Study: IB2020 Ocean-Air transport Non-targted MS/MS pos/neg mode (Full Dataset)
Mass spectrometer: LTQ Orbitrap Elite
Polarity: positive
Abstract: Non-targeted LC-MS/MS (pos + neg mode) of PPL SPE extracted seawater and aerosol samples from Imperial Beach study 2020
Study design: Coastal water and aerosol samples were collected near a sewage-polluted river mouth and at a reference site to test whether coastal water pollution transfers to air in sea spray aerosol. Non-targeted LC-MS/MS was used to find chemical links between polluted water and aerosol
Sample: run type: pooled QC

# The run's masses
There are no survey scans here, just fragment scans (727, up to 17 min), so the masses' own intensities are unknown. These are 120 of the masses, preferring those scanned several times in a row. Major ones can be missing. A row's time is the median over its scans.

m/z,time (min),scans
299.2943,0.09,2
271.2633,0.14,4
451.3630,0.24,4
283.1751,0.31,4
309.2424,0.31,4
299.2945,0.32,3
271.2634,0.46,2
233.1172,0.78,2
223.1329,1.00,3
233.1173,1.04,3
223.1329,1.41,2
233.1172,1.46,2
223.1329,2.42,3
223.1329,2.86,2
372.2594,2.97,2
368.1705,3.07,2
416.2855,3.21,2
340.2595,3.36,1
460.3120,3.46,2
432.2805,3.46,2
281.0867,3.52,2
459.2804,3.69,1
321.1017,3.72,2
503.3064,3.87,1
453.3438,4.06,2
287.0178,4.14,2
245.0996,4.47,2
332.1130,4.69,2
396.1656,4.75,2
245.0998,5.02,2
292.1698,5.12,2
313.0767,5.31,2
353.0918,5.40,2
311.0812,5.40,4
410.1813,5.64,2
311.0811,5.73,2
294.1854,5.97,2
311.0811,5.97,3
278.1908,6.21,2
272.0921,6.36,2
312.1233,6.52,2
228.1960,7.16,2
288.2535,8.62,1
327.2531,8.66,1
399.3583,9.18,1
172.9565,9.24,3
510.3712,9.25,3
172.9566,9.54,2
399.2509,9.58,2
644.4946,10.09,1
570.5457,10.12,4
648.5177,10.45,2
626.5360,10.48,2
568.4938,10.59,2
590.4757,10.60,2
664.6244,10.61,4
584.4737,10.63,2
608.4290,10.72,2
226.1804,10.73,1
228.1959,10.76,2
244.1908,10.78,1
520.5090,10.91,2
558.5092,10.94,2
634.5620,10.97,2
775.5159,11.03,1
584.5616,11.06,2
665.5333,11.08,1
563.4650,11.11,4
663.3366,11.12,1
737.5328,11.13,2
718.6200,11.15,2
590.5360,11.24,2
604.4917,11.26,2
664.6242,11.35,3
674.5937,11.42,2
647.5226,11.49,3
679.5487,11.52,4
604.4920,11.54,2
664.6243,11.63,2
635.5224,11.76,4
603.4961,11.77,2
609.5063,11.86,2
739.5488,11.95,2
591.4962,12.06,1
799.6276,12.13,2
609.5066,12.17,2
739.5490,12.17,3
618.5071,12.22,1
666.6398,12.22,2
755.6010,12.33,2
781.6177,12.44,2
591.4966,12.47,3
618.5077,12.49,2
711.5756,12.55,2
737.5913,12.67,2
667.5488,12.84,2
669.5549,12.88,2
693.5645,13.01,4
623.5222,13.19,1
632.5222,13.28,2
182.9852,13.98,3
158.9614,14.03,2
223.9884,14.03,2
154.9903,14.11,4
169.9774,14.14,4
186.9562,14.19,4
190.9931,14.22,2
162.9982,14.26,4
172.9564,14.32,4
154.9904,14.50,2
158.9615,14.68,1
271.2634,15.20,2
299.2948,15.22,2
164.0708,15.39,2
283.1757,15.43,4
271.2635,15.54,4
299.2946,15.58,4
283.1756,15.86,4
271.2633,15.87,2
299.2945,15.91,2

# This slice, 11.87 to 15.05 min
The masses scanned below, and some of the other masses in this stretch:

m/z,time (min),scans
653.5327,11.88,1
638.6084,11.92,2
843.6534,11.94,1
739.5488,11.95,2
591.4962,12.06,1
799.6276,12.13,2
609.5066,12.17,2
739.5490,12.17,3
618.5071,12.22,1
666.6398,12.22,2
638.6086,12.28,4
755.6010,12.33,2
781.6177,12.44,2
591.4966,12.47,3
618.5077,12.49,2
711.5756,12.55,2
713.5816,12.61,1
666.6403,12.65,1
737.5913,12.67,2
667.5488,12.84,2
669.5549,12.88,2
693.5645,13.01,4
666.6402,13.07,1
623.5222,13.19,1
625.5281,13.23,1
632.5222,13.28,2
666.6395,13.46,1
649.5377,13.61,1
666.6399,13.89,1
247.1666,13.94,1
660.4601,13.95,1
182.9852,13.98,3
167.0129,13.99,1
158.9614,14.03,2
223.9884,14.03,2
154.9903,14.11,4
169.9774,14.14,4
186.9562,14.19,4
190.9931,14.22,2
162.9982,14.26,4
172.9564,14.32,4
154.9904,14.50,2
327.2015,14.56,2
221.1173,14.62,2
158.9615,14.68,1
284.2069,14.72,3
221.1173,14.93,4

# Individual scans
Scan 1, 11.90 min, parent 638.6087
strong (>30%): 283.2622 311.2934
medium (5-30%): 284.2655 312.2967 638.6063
Best ion formula, uncertain: C40H80NO4+.
Peak assignments: 638.6063 C40H80NO4+ precursor; 311.2934 C20H39O2+; 283.2622 C18H35O2+

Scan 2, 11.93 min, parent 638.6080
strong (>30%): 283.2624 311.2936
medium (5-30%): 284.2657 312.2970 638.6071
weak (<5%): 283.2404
Best ion formula, uncertain: C40H80NO4+.
Peak assignments: 638.6071 C40H80NO4+ precursor; 311.2936 C20H39O2+; 283.2624 C18H35O2+

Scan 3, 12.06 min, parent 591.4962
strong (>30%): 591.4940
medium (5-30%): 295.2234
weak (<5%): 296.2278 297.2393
Best ion formula, uncertain: C35H68NaO5+.
Peak assignments: 591.4940 C35H68NaO5+ precursor; 297.2393 C16H34NaO3+; 295.2234 C16H32NaO3+

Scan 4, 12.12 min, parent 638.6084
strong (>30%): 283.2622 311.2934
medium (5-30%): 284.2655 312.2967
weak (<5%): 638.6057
Best ion formula, uncertain: C40H80NO4+.
Peak assignments: 638.6057 C40H80NO4+ precursor; 311.2934 C20H39O2+; 283.2622 C18H35O2+

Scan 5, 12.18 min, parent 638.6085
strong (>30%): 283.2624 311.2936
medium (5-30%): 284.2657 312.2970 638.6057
Best ion formula, uncertain: C40H80NO4+.
Peak assignments: 638.6057 C40H80NO4+ precursor; 311.2936 C20H39O2+; 283.2624 C18H35O2+

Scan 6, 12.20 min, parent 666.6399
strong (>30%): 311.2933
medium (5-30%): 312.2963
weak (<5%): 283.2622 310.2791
Best ion formula, uncertain: C42H84NO4+.
Peak assignments: 311.2933 C20H39O2+

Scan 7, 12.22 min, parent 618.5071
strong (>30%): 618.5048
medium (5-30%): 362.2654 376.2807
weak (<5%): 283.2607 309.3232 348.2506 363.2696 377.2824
Ion C36H69NNaO5+, likely [M+Na]+ of C36H69NO5; structure open. Likely class: Carboxylic acids and derivatives.
Candidates for C36H69NO5 [M+Na]+, with the chance of each: 2-(3-hexadecanoyloxyoctadecanoylamino)acetic acid, CCCCCCCCCCCCCCCC(=O)OC(CCCCCCCCCCCCCCC)CC(=O)NCC(=O)O, p=19%; none of these, p=81%
Peak assignments: 618.5048 C36H69NNaO5+ precursor; 376.2807 C21H39NNaO3+; 362.2654 C20H37NNaO3+

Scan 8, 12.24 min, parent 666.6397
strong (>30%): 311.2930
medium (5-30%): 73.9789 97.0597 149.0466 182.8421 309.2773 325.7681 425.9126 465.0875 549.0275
Best ion formula, uncertain: C42H84NO4+.
Peak assignments: 311.2930 C20H39O2+; 309.2773 C20H37O2+

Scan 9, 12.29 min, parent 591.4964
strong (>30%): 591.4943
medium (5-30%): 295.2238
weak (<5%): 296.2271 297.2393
Best ion formula, uncertain: C35H68NaO5+.
Peak assignments: 591.4943 C35H68NaO5+ precursor; 297.2393 C16H34NaO3+; 295.2238 C16H32NaO3+

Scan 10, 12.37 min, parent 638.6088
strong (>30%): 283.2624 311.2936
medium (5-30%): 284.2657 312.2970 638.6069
Best ion formula, uncertain: C40H80NO4+.
Peak assignments: 638.6069 C40H80NO4+ precursor; 311.2936 C20H39O2+; 283.2624 C18H35O2+

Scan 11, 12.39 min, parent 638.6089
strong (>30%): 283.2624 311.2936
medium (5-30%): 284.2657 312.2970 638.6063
Best ion formula, uncertain: C40H80NO4+.
Peak assignments: 638.6063 C40H80NO4+ precursor; 311.2936 C20H39O2+; 283.2624 C18H35O2+

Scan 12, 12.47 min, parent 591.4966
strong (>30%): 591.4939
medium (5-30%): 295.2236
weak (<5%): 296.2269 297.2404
Best ion formula, uncertain: C35H68NaO5+.
Peak assignments: 591.4939 C35H68NaO5+ precursor; 297.2404 C18H33O3+; 295.2236 C16H32NaO3+

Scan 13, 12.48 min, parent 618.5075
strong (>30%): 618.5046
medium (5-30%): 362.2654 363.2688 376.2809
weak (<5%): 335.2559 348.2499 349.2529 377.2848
Ion C36H69NNaO5+, likely [M+Na]+ of C36H69NO5; structure open. Likely class: Carboxylic acids and derivatives.
Candidates for C36H69NO5 [M+Na]+, with the chance of each: 2-(3-hexadecanoyloxyoctadecanoylamino)acetic acid, CCCCCCCCCCCCCCCC(=O)OC(CCCCCCCCCCCCCCC)CC(=O)NCC(=O)O, p=19%; none of these, p=81%
Peak assignments: 618.5046 C36H69NNaO5+ precursor; 376.2809 C21H39NNaO3+; 362.2654 C20H37NNaO3+; 348.2499 C19H35NNaO3+

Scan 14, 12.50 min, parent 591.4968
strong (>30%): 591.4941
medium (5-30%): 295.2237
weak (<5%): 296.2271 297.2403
Best ion formula, uncertain: C35H68NaO5+.
Peak assignments: 591.4941 C35H68NaO5+ precursor; 297.2403 C18H33O3+; 295.2237 C16H32NaO3+

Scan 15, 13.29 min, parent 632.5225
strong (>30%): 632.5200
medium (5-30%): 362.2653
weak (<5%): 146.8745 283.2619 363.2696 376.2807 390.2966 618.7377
Ion C37H71NNaO5+, likely [M+Na]+ of C37H71NO5; structure open. Likely class: Carboxylic acids and derivatives.
Candidates for C37H71NO5 [M+Na]+, with the chance of each: 2-(9-heptadecanoyloxyoctadecanoylamino)acetic acid, CCCCCCCCCCCCCCCCC(=O)OC(CCCCCCCCC)CCCCCCCC(=O)NCC(=O)O, p=46%; CC(C)CCCCCCCCCCCCCC(=O)OC(CCCCCCCCCCCCC(C)C)CC(=O)NCC(=O)O (in silico), p=4%; none of these, p=50%
Peak assignments: 632.5200 C37H71NNaO5+ precursor; 390.2966 C22H41NNaO3+; 376.2807 C21H39NNaO3+; 362.2653 C20H37NNaO3+; 283.2619 C18H35O2+

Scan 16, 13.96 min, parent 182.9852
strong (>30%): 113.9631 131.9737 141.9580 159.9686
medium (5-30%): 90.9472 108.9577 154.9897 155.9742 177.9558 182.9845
Reads as inorganic or metal-containing ion.

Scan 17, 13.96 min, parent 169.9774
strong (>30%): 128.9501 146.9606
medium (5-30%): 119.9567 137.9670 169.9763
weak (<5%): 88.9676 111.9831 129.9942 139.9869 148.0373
Reads as inorganic or metal-containing ion.

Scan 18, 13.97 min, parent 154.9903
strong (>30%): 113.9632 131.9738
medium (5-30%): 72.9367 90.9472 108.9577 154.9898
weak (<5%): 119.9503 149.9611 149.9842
Reads as inorganic or metal-containing ion.

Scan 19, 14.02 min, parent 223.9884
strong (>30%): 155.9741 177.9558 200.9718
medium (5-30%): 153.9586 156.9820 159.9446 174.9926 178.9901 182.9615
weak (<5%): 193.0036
Reads as inorganic or metal-containing ion.

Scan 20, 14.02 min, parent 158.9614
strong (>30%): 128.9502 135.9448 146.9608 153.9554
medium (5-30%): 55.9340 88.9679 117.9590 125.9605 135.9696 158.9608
Reads as salt cluster ion.

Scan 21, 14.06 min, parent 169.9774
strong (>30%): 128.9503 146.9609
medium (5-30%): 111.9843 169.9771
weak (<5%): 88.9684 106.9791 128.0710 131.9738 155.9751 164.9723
Reads as inorganic or metal-containing ion.

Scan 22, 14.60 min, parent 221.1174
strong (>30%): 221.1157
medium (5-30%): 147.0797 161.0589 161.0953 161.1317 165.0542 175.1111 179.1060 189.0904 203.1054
The ion is C13H17O3+.
Peak assignments: 221.1157 C13H17O3+ precursor; 203.1054 C13H15O2+ (H2O lost); 189.0904 C12H13O2+ (CH4O lost); 179.1060 C11H15O2+ (C2H2O lost); 175.1111 C12H15O+ (CH2O2 lost); 165.0542 C9H9O3+ (C4H8 lost); 161.0953 C11H13O+ (C2H4O2 lost); 161.0589 C10H9O2+ (C3H8O lost); 147.0797 C10H11O+ (C3H6O2 lost)

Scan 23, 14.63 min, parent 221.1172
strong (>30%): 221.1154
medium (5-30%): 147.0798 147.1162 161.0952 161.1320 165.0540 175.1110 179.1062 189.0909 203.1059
The ion is C13H17O3+.
Peak assignments: 221.1154 C13H17O3+ precursor; 203.1059 C13H15O2+ (H2O lost); 189.0909 C12H13O2+ (CH4O lost); 179.1062 C11H15O2+ (C2H2O lost); 175.1110 C12H15O+ (CH2O2 lost); 165.0540 C9H9O3+ (C4H8 lost); 161.0952 C11H13O+ (C2H4O2 lost); 147.1162 C11H15+ (C2H2O3 lost); 147.0798 C10H11O+ (C3H6O2 lost)

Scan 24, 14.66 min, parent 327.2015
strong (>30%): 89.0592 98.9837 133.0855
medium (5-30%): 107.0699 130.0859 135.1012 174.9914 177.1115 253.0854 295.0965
C14H30O8, seen as [M+H]+; assigned to heptaethylene glycol, OCCOCCOCCOCCOCCOCCOCCO. Likely class: Organooxygen compounds.
Candidates for C14H30O8 [M+H]+, with the chance of each: heptaethylene glycol, OCCOCCOCCOCCOCCOCCOCCO, p=93%; none of these, p=7%
Peak assignments: 177.1115 C8H17O4+ (*CCOCCOCCOCCO); 135.1012 C6H15O3+ (*CCOCCOCCO); 133.0855 C6H13O3+ (*CCOCCOCCO); 107.0699 C4H11O3+ (*OCCOCCO); 89.0592 C4H9O2+ (*CCOCCO)

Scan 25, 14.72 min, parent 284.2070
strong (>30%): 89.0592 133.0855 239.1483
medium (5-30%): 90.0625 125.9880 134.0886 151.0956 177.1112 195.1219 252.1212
Ion C12H30NO6+, likely [M+NH4]+ of C12H26O6; structure open. Likely class: Organooxygen compounds.
Candidates for C12H26O6 [M+NH4]+, with the chance of each: 3,6,9,12,15-Pentaoxaheptadecan-1-ol, CCOCCOCCOCCOCCOCCO, p=33%; none of these, p=67%
Peak assignments: 239.1483 C10H23O6+ (C2H7N lost); 195.1219 C8H19O5+ (C4H11NO lost); 151.0956 C6H15O4+; 133.0855 C6H13O3+; 89.0592 C4H9O2+

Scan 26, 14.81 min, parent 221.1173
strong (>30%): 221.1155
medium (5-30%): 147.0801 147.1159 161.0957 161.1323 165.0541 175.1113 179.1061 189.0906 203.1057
The ion is C13H17O3+.
Peak assignments: 221.1155 C13H17O3+ precursor; 203.1057 C13H15O2+ (H2O lost); 189.0906 C12H13O2+ (CH4O lost); 179.1061 C11H15O2+ (C2H2O lost); 175.1113 C12H15O+ (CH2O2 lost); 165.0541 C9H9O3+ (C4H8 lost); 161.0957 C11H13O+ (C2H4O2 lost); 147.1159 C11H15+ (C2H2O3 lost); 147.0801 C10H11O+ (C3H6O2 lost)

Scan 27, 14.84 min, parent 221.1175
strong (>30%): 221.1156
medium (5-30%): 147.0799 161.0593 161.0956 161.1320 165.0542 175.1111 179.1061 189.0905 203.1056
The ion is C13H17O3+.
Peak assignments: 221.1156 C13H17O3+ precursor; 203.1056 C13H15O2+ (H2O lost); 189.0905 C12H13O2+ (CH4O lost); 179.1061 C11H15O2+ (C2H2O lost); 175.1111 C12H15O+ (CH2O2 lost); 165.0542 C9H9O3+ (C4H8 lost); 161.0956 C11H13O+ (C2H4O2 lost); 161.0593 C10H9O2+ (C3H8O lost); 147.0799 C10H11O+ (C3H6O2 lost)

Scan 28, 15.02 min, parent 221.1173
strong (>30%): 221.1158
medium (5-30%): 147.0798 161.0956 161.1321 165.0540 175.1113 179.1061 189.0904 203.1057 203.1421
The ion is C13H17O3+.
Peak assignments: 221.1158 C13H17O3+ precursor; 203.1057 C13H15O2+ (H2O lost); 189.0904 C12H13O2+ (CH4O lost); 179.1061 C11H15O2+ (C2H2O lost); 175.1113 C12H15O+ (CH2O2 lost); 165.0540 C9H9O3+ (C4H8 lost); 161.0956 C11H13O+ (C2H4O2 lost); 147.0798 C10H11O+ (C3H6O2 lost)

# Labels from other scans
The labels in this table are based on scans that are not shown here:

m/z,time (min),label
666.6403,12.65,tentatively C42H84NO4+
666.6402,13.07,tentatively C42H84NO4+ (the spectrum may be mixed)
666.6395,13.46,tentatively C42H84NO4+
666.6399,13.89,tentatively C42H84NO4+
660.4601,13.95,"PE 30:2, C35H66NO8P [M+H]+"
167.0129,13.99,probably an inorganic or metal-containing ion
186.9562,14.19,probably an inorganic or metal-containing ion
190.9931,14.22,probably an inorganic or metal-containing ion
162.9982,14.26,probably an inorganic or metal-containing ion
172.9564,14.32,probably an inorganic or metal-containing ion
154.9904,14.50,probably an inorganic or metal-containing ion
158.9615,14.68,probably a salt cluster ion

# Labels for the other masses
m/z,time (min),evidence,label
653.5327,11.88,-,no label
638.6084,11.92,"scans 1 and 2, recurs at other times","tentatively C40H80NO4+ (perhaps background, or a peak's tail)"
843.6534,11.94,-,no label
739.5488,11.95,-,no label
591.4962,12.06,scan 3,tentatively C35H68NaO5+
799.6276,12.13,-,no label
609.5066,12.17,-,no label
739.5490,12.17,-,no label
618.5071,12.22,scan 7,probably C36H69NO5 [M+Na]+
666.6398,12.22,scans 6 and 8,tentatively C42H84NO4+
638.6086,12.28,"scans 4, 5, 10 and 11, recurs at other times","tentatively C40H80NO4+ (perhaps background, or a peak's tail)"
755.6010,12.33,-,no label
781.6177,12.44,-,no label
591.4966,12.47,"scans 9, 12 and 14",tentatively C35H68NaO5+
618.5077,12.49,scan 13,probably C36H69NO5 [M+Na]+
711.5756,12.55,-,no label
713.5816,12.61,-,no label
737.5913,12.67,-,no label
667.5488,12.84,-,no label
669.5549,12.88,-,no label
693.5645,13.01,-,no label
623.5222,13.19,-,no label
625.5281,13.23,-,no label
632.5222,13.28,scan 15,probably C37H71NO5 [M+Na]+
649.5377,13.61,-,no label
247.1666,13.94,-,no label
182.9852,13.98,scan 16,probably an inorganic or metal-containing ion
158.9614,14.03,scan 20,probably a salt cluster ion
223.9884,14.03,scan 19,probably an inorganic or metal-containing ion
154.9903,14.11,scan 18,probably an inorganic or metal-containing ion
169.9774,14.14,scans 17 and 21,probably an inorganic or metal-containing ion
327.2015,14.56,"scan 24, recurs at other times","heptaethylene glycol, C14H30O8 [M+H]+, usually a lab contaminant (perhaps background, or a peak's tail)"
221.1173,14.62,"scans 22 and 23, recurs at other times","C13H17O3+ (perhaps background, or a peak's tail)"
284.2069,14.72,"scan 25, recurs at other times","probably C12H26O6 [M+NH4]+ (perhaps background, or a peak's tail)"
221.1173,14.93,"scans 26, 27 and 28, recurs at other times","C13H17O3+ (perhaps background, or a peak's tail)"